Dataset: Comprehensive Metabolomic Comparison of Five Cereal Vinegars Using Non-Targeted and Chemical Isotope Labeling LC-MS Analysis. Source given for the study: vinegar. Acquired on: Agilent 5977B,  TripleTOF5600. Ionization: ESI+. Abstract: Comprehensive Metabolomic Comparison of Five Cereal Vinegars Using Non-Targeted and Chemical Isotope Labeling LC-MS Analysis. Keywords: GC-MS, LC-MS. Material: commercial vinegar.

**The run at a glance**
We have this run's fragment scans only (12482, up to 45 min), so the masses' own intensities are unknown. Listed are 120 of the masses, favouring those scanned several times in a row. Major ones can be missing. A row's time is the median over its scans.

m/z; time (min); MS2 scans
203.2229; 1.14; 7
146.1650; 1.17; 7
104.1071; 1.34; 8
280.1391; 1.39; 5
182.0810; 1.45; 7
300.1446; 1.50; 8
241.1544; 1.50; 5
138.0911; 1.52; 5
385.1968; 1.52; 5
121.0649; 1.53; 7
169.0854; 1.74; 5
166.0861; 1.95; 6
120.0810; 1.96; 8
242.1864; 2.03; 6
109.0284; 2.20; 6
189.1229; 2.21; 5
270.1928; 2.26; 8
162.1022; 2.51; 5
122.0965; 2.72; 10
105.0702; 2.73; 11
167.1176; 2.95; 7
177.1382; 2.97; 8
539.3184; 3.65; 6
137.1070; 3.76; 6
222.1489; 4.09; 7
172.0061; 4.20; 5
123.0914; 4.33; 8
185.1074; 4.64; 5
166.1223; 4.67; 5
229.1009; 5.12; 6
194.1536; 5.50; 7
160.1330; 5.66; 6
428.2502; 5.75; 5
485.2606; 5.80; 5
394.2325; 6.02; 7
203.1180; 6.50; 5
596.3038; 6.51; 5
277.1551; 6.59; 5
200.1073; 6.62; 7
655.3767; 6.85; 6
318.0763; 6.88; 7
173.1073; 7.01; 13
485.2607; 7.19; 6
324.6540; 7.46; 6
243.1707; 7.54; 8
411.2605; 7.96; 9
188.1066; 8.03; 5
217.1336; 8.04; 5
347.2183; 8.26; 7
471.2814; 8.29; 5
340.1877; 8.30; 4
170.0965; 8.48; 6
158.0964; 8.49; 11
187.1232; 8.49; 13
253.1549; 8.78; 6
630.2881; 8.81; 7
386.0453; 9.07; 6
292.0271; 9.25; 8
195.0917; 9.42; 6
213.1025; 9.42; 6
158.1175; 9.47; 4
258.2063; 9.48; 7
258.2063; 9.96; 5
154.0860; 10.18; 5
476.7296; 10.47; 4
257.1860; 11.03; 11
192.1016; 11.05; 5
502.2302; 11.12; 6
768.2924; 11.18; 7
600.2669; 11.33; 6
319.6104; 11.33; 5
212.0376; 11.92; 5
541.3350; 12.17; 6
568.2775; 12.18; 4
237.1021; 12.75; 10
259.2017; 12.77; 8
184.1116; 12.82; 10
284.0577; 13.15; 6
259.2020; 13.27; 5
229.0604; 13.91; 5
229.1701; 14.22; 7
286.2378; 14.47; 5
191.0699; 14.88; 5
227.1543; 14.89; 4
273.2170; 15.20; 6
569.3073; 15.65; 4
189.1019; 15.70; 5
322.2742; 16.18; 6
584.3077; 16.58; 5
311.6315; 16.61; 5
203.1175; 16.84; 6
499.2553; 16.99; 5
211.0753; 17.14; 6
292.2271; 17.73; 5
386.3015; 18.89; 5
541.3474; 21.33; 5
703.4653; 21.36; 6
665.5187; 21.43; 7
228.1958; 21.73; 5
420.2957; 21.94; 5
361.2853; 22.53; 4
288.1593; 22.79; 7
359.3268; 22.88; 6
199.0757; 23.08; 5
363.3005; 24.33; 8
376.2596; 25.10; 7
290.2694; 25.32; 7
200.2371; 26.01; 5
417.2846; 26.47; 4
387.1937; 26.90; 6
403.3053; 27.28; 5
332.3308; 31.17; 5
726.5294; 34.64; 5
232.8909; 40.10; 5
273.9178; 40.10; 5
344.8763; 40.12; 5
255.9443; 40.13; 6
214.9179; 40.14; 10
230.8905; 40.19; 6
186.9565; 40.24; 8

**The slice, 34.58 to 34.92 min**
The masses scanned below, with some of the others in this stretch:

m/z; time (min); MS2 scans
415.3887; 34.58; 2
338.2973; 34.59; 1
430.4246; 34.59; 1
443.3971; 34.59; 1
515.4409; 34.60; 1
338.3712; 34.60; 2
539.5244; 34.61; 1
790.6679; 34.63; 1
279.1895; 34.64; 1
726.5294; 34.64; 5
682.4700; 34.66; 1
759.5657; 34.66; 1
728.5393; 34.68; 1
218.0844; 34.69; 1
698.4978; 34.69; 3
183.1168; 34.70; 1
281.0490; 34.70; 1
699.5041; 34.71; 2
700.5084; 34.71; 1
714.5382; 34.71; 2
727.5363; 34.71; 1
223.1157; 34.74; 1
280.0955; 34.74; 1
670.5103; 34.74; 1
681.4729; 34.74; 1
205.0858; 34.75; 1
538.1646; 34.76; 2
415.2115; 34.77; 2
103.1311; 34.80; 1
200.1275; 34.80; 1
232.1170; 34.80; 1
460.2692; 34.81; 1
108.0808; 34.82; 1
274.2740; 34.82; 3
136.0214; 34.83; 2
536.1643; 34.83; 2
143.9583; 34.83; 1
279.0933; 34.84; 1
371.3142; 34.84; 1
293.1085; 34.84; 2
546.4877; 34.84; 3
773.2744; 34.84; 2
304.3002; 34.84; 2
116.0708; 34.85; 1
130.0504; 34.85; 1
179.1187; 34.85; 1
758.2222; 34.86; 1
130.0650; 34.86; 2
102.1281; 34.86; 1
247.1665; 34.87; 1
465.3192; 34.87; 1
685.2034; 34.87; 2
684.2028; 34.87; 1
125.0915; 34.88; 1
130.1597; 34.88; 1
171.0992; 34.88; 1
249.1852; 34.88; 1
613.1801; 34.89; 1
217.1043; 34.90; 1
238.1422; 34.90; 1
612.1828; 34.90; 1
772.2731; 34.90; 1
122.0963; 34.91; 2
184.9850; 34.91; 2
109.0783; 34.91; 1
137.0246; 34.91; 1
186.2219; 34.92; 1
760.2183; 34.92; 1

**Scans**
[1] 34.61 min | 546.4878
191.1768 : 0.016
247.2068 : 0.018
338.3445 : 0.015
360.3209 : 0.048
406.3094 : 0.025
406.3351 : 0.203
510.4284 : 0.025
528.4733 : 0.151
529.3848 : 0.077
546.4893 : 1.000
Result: Tentative composition C35H64NO3+.

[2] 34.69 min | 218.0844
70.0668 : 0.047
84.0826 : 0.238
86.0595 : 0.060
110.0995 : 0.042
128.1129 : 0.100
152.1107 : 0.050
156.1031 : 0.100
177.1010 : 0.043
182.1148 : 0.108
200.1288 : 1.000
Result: Fragments with one fitting formula: 156.1031 C8H14NO2+, 86.0595 C4H8NO+.

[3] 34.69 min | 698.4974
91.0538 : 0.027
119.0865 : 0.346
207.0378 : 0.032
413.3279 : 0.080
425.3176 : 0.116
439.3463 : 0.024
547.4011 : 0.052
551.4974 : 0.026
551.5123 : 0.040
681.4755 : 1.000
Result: Tentative composition C42H68NO7+.
Peaks:
- 119.0865 = C9H11+
- 413.3279 = C24H45O5+
- 425.3176 = C24H43NO5+•
- 547.4011 = C33H55O6+
- 681.4755 = C42H65O7+ loss of NH3
Possible structures for C42H64O7 [M+NH4]+ (probability):
- 0.14 CCCCCCCCCCCCCCCCCC(=O)OCC(O)C1OC(c2ccc(C)c(C)c2)OC2COC(c3ccc(C)c(C)c3)OC21
- 0.86 none of these

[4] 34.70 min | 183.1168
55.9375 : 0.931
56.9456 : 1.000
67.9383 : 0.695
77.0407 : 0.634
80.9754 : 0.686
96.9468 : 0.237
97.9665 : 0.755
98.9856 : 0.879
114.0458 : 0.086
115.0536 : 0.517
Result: Neutral losses: C5H8 to 115.0536.

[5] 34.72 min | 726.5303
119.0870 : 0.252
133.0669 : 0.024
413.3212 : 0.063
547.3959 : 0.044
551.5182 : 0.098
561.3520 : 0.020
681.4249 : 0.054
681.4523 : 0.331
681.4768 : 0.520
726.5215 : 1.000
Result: Neutral losses: C2H7N to 681.4768. Fragments with one fitting formula: 119.0870 C9H11+.

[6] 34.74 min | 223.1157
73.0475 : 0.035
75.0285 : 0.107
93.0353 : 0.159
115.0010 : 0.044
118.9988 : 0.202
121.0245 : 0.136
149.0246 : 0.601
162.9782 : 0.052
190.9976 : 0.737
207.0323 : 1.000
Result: Reads as siloxane background ion. This scan alone may not settle the call.

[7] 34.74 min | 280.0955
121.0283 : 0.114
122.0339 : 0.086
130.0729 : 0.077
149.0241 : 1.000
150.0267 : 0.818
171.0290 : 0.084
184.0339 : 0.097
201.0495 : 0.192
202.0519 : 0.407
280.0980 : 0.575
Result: Tentative composition C17H14NO3+.
Peaks:
- 121.0283 = C7H5O2+
- 149.0241 = C8H5O3+
- 202.0519 = C11H8NO3+ loss of C6H6
- 280.0980 = precursor

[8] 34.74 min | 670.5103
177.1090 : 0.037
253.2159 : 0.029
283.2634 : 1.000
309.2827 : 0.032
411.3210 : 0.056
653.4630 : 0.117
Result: [M+NH4]+ of C34H68O11; a weak lead is CCCCCCCCCCCCCCCC(=O)OCCOCCOCCOCCOCCOCCOCCOCCOCCO or something close to it. Class: Fatty Acyls. This scan alone may not settle the call.
Peaks:
- 283.2634 = C18H35O2+

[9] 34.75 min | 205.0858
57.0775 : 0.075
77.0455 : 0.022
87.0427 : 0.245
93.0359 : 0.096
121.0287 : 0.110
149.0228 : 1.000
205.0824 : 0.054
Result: Likely Monobutyl phthalate, CCCCOC(=O)c1ccccc1C(=O)O (C12H14O4, [M+H-H2O]+). Class: Benzene and substituted derivatives.
Peaks:
- 121.0287 = C7H5O2+ (piece *c1ccccc1C(=O)O)
- 149.0228 = C8H5O3+ (piece *C(=O)c1ccccc1C(=O)O)
Possible structures for C12H14O4 [M+H-H2O]+ (probability):
- 0.75 Monobutyl phthalate, CCCCOC(=O)c1ccccc1C(=O)O
- 0.25 none of these

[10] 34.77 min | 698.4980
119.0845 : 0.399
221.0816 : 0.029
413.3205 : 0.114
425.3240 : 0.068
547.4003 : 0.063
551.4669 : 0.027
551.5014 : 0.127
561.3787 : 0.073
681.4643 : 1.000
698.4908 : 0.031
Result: Tentative composition C42H68NO7+.

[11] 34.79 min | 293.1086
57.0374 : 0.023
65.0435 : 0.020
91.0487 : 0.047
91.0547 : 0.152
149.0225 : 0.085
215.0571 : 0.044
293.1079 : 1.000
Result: Tentative composition C19H18OP+. The call may need more than this one scan.

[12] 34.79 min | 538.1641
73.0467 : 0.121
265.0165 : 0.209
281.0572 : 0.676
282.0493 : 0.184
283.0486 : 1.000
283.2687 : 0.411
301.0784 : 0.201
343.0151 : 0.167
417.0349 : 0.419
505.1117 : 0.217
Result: Not annotated.

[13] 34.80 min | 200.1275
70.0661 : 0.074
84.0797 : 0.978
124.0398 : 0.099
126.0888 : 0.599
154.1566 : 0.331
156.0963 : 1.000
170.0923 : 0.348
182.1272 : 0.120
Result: Tentative composition C10H18NO3+.

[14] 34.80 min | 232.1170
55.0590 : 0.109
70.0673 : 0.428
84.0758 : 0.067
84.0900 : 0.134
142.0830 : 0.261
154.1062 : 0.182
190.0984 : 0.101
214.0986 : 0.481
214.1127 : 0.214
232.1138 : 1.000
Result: No confident match or formula.

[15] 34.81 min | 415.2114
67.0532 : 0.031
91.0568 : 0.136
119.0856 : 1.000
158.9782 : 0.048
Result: Tentative composition C24H31O6+.
Peaks:
- 119.0856 = C9H11+
Possible structures (probability):
- 0.26 Schizandrin, COc1cc2c(c(OC)c1OC)-c1c(cc(OC)c(OC)c1OC)CC(C)(O)C(C)C2 as [M+H-H2O]+
- 0.04 CCc1ccc(C2OC3COC(c4ccc(CC)cc4)OC3C(C(O)CO)O2)cc1 as [M+H]+
- 0.70 none of these

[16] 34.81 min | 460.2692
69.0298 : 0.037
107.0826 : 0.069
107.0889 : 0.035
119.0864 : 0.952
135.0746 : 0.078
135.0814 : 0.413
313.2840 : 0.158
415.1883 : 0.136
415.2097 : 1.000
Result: Tentative composition C26H38NO6+.
Peaks:
- 119.0864 = C9H11+
- 135.0814 = C9H11O+
- 415.2097 = C24H31O6+ loss of C2H7N

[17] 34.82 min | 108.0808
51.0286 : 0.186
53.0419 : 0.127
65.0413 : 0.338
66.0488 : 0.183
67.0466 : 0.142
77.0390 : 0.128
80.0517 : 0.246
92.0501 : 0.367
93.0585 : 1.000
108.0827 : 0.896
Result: Neutral losses: CH5N to 77.0390. Fragments with one fitting formula: 92.0501 C6H6N+, 77.0390 C6H5+.

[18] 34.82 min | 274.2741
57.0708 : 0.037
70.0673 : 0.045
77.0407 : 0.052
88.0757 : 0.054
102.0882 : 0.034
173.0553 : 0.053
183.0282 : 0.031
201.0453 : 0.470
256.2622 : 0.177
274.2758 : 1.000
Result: Tentative composition C16H36NO2+. The call may need more than this one scan.

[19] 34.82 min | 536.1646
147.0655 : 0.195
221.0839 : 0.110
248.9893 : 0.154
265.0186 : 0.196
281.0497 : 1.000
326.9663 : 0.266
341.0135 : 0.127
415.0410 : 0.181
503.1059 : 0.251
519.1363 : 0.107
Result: Reads as siloxane background ion.

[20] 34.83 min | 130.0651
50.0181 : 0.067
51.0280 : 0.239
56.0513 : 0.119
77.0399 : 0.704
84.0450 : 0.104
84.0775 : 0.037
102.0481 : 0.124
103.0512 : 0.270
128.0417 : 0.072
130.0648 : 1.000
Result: The ion is C9H8N+.

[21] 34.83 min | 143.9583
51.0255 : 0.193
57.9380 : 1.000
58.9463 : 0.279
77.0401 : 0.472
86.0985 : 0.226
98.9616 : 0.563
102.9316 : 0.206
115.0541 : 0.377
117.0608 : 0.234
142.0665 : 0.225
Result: Not annotated.

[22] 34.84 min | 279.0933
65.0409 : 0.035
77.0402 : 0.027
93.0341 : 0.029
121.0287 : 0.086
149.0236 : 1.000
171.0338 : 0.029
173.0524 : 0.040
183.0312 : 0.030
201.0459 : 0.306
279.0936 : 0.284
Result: The ion is C18H16OP+. Much of the strong signal is not assigned to this ion.

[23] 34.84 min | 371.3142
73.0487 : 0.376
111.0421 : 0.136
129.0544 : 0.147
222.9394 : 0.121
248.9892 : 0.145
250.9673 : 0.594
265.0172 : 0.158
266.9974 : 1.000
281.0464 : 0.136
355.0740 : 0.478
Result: Reads as siloxane background ion.

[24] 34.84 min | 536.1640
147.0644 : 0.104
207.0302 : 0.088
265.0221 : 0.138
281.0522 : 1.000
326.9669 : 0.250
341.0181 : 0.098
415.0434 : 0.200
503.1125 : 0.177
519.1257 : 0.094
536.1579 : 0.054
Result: Reads as siloxane background ion.

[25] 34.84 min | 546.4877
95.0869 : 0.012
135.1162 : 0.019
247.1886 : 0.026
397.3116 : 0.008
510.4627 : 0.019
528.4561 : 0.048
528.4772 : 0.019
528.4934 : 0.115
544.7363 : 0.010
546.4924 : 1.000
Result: Neutral losses: H2O to 528.4772. Fragments with one fitting formula: 95.0869 C7H11+.

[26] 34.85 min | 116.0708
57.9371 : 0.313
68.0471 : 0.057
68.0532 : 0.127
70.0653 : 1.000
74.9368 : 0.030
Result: Likely Proline, O=C(O)C1CCCN1 or a close isomer (C5H9NO2, [M+H]+). Class: Carboxylic acids and derivatives.
Peaks:
- 70.0653 = C4H8N+ loss of CH2O2
Possible structures for C5H9NO2 [M+H]+ (probability):
- 0.44 Proline, O=C(O)C1CCCN1
- 0.56 none of these

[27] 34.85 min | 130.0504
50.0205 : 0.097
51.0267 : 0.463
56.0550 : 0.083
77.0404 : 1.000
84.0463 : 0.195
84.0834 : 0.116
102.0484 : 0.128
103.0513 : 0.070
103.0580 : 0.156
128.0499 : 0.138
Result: The ion is C5H8NO3+.

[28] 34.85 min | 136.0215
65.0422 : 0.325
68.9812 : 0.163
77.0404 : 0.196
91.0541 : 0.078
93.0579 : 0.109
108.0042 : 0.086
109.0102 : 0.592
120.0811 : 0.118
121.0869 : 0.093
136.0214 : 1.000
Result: The ion is C7H6NS+. This scan alone may not settle the call.

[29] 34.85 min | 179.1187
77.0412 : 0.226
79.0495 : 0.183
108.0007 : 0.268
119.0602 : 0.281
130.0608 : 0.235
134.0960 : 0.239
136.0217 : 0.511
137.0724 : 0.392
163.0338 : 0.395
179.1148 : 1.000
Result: Neutral losses: C3H6 to 137.0724. Fragments with one fitting formula: 119.0602 C7H7N2+.

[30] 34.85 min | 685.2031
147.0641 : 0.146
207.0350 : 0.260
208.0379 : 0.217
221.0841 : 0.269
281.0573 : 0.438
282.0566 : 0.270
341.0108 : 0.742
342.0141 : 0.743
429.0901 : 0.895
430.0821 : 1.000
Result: Reads as siloxane background ion. This scan alone may not settle the call.

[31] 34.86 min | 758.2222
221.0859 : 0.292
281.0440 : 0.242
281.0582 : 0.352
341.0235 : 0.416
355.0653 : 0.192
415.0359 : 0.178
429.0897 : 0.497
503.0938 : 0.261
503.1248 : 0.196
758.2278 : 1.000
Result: Reads as siloxane background ion. This scan alone may not settle the call.

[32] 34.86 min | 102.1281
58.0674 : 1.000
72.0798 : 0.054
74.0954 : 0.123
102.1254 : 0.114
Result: Tentative composition C6H16N+. The call may need more than this one scan. Much of the strong signal is not assigned to this ion.

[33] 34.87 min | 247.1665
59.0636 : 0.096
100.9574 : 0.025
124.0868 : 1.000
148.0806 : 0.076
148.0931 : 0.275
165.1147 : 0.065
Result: The ion at 124.0868 would be the monomer if this is a proton-bound dimer. Fragments with one fitting formula: 124.0868 C6H10N3+. Candidate ion formulas, none certain: C12H19N6+, score 0.17.

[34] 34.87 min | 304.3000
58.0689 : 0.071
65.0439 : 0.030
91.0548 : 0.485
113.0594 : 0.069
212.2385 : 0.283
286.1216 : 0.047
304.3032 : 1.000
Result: Benzododecinium, CCCCCCCCCCCC[N+](C)(C)Cc1ccccc1 or a close isomer (C21H38N, [M]+). Class: Benzene and substituted derivatives.
Peaks:
- 91.0548 = C7H7+
- 212.2385 = C14H30N+ loss of C7H8
- 304.3032 = precursor
Possible structures for C21H38N [M]+ (probability):
- 0.48 Benzododecinium, CCCCCCCCCCCC[N+](C)(C)Cc1ccccc1
- 0.52 none of these

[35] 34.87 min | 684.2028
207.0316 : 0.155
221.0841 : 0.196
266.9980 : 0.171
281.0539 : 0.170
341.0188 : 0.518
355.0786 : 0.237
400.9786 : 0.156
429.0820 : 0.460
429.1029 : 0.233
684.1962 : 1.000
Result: Reads as siloxane background ion.

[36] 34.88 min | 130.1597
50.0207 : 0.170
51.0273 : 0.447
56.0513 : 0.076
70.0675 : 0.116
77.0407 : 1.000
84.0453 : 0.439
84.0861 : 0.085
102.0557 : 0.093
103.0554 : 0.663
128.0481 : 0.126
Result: The ion is C8H20N+.

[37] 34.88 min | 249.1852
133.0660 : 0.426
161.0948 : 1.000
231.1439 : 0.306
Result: The ion is C16H25O2+. This scan alone may not settle the call.

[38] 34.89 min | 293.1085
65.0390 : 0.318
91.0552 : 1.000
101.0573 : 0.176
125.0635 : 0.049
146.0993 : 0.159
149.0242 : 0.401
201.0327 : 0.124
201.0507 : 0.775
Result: Fragments with one fitting formula: 91.0552 C7H7+, 65.0390 C5H5+. Often a marker: 91.0552 (benzyl or tropylium); isomers are possible.

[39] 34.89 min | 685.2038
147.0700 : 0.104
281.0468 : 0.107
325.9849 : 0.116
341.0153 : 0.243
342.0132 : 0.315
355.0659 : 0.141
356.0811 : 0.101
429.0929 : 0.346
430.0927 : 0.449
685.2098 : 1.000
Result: Reads as siloxane background ion.

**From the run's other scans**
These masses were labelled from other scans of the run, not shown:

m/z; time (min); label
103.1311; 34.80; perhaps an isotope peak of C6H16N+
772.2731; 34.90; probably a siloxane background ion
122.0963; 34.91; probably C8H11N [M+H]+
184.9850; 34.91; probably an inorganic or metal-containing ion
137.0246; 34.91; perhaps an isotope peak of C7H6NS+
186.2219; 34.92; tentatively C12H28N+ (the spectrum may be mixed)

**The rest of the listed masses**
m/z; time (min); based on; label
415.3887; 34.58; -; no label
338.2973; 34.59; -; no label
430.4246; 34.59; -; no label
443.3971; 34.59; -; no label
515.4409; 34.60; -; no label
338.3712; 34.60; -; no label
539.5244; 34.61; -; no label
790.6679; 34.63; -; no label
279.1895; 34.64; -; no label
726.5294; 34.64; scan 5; no label
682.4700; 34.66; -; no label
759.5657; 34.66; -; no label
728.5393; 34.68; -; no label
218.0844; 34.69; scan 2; no label
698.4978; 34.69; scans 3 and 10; tentatively C42H68NO7+
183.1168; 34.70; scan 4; no label
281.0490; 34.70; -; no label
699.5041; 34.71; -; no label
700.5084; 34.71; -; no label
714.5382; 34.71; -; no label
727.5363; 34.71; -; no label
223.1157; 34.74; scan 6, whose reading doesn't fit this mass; no label
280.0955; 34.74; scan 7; tentatively C17H14NO3+
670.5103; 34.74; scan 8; tentatively CCCCCCCCCCCCCCCC(=O)OCCOCCOCCOCCOCCOCCOCCOCCOCCO or an isomer, C34H68O11 [M+NH4]+, usually a lab contaminant
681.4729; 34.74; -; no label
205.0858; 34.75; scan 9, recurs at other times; likely Monobutyl phthalate, C12H14O4 [M+H-H2O]+, usually a lab contaminant (perhaps background, or a peak's tail)
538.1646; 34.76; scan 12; no label
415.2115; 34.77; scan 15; tentatively C24H31O6+
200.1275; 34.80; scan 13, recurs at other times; tentatively C10H18NO3+ (perhaps background, or a peak's tail)
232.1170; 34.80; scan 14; no label
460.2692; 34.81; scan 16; tentatively C26H38NO6+
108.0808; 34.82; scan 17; no label
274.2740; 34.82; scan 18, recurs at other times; tentatively C16H36NO2+ (perhaps background, or a peak's tail)
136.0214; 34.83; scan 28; probably C7H6NS+
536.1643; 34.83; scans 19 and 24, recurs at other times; probably a siloxane background ion (perhaps background, or a peak's tail)
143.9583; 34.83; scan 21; no label
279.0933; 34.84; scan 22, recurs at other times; probably C18H16OP+ (the spectrum may be mixed) (perhaps background, or a peak's tail)
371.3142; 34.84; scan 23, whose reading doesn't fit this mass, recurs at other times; no label (perhaps background, or a peak's tail)
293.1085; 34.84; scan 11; tentatively C19H18OP+
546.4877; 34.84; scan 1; tentatively C35H64NO3+
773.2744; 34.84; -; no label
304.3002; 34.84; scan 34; Benzododecinium or an isomer, C21H38N [M]+, usually a lab contaminant
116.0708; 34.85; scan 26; likely Proline or an isomer, C5H9NO2 [M+H]+
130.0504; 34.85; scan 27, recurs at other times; probably C5H8NO3+ (perhaps background, or a peak's tail)
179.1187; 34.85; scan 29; no label
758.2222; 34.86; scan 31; probably a siloxane background ion
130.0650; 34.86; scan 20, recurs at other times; probably C9H8N+ (perhaps background, or a peak's tail)
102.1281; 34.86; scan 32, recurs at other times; tentatively C6H16N+ (the spectrum may be mixed) (perhaps background, or a peak's tail)
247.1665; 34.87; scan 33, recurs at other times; no label (perhaps background, or a peak's tail)
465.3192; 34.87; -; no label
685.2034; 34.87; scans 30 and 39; probably a siloxane background ion
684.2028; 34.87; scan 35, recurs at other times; probably a siloxane background ion (perhaps background, or a peak's tail)
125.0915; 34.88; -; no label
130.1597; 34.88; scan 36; probably C8H20N+
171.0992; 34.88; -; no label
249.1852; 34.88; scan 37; probably C16H25O2+
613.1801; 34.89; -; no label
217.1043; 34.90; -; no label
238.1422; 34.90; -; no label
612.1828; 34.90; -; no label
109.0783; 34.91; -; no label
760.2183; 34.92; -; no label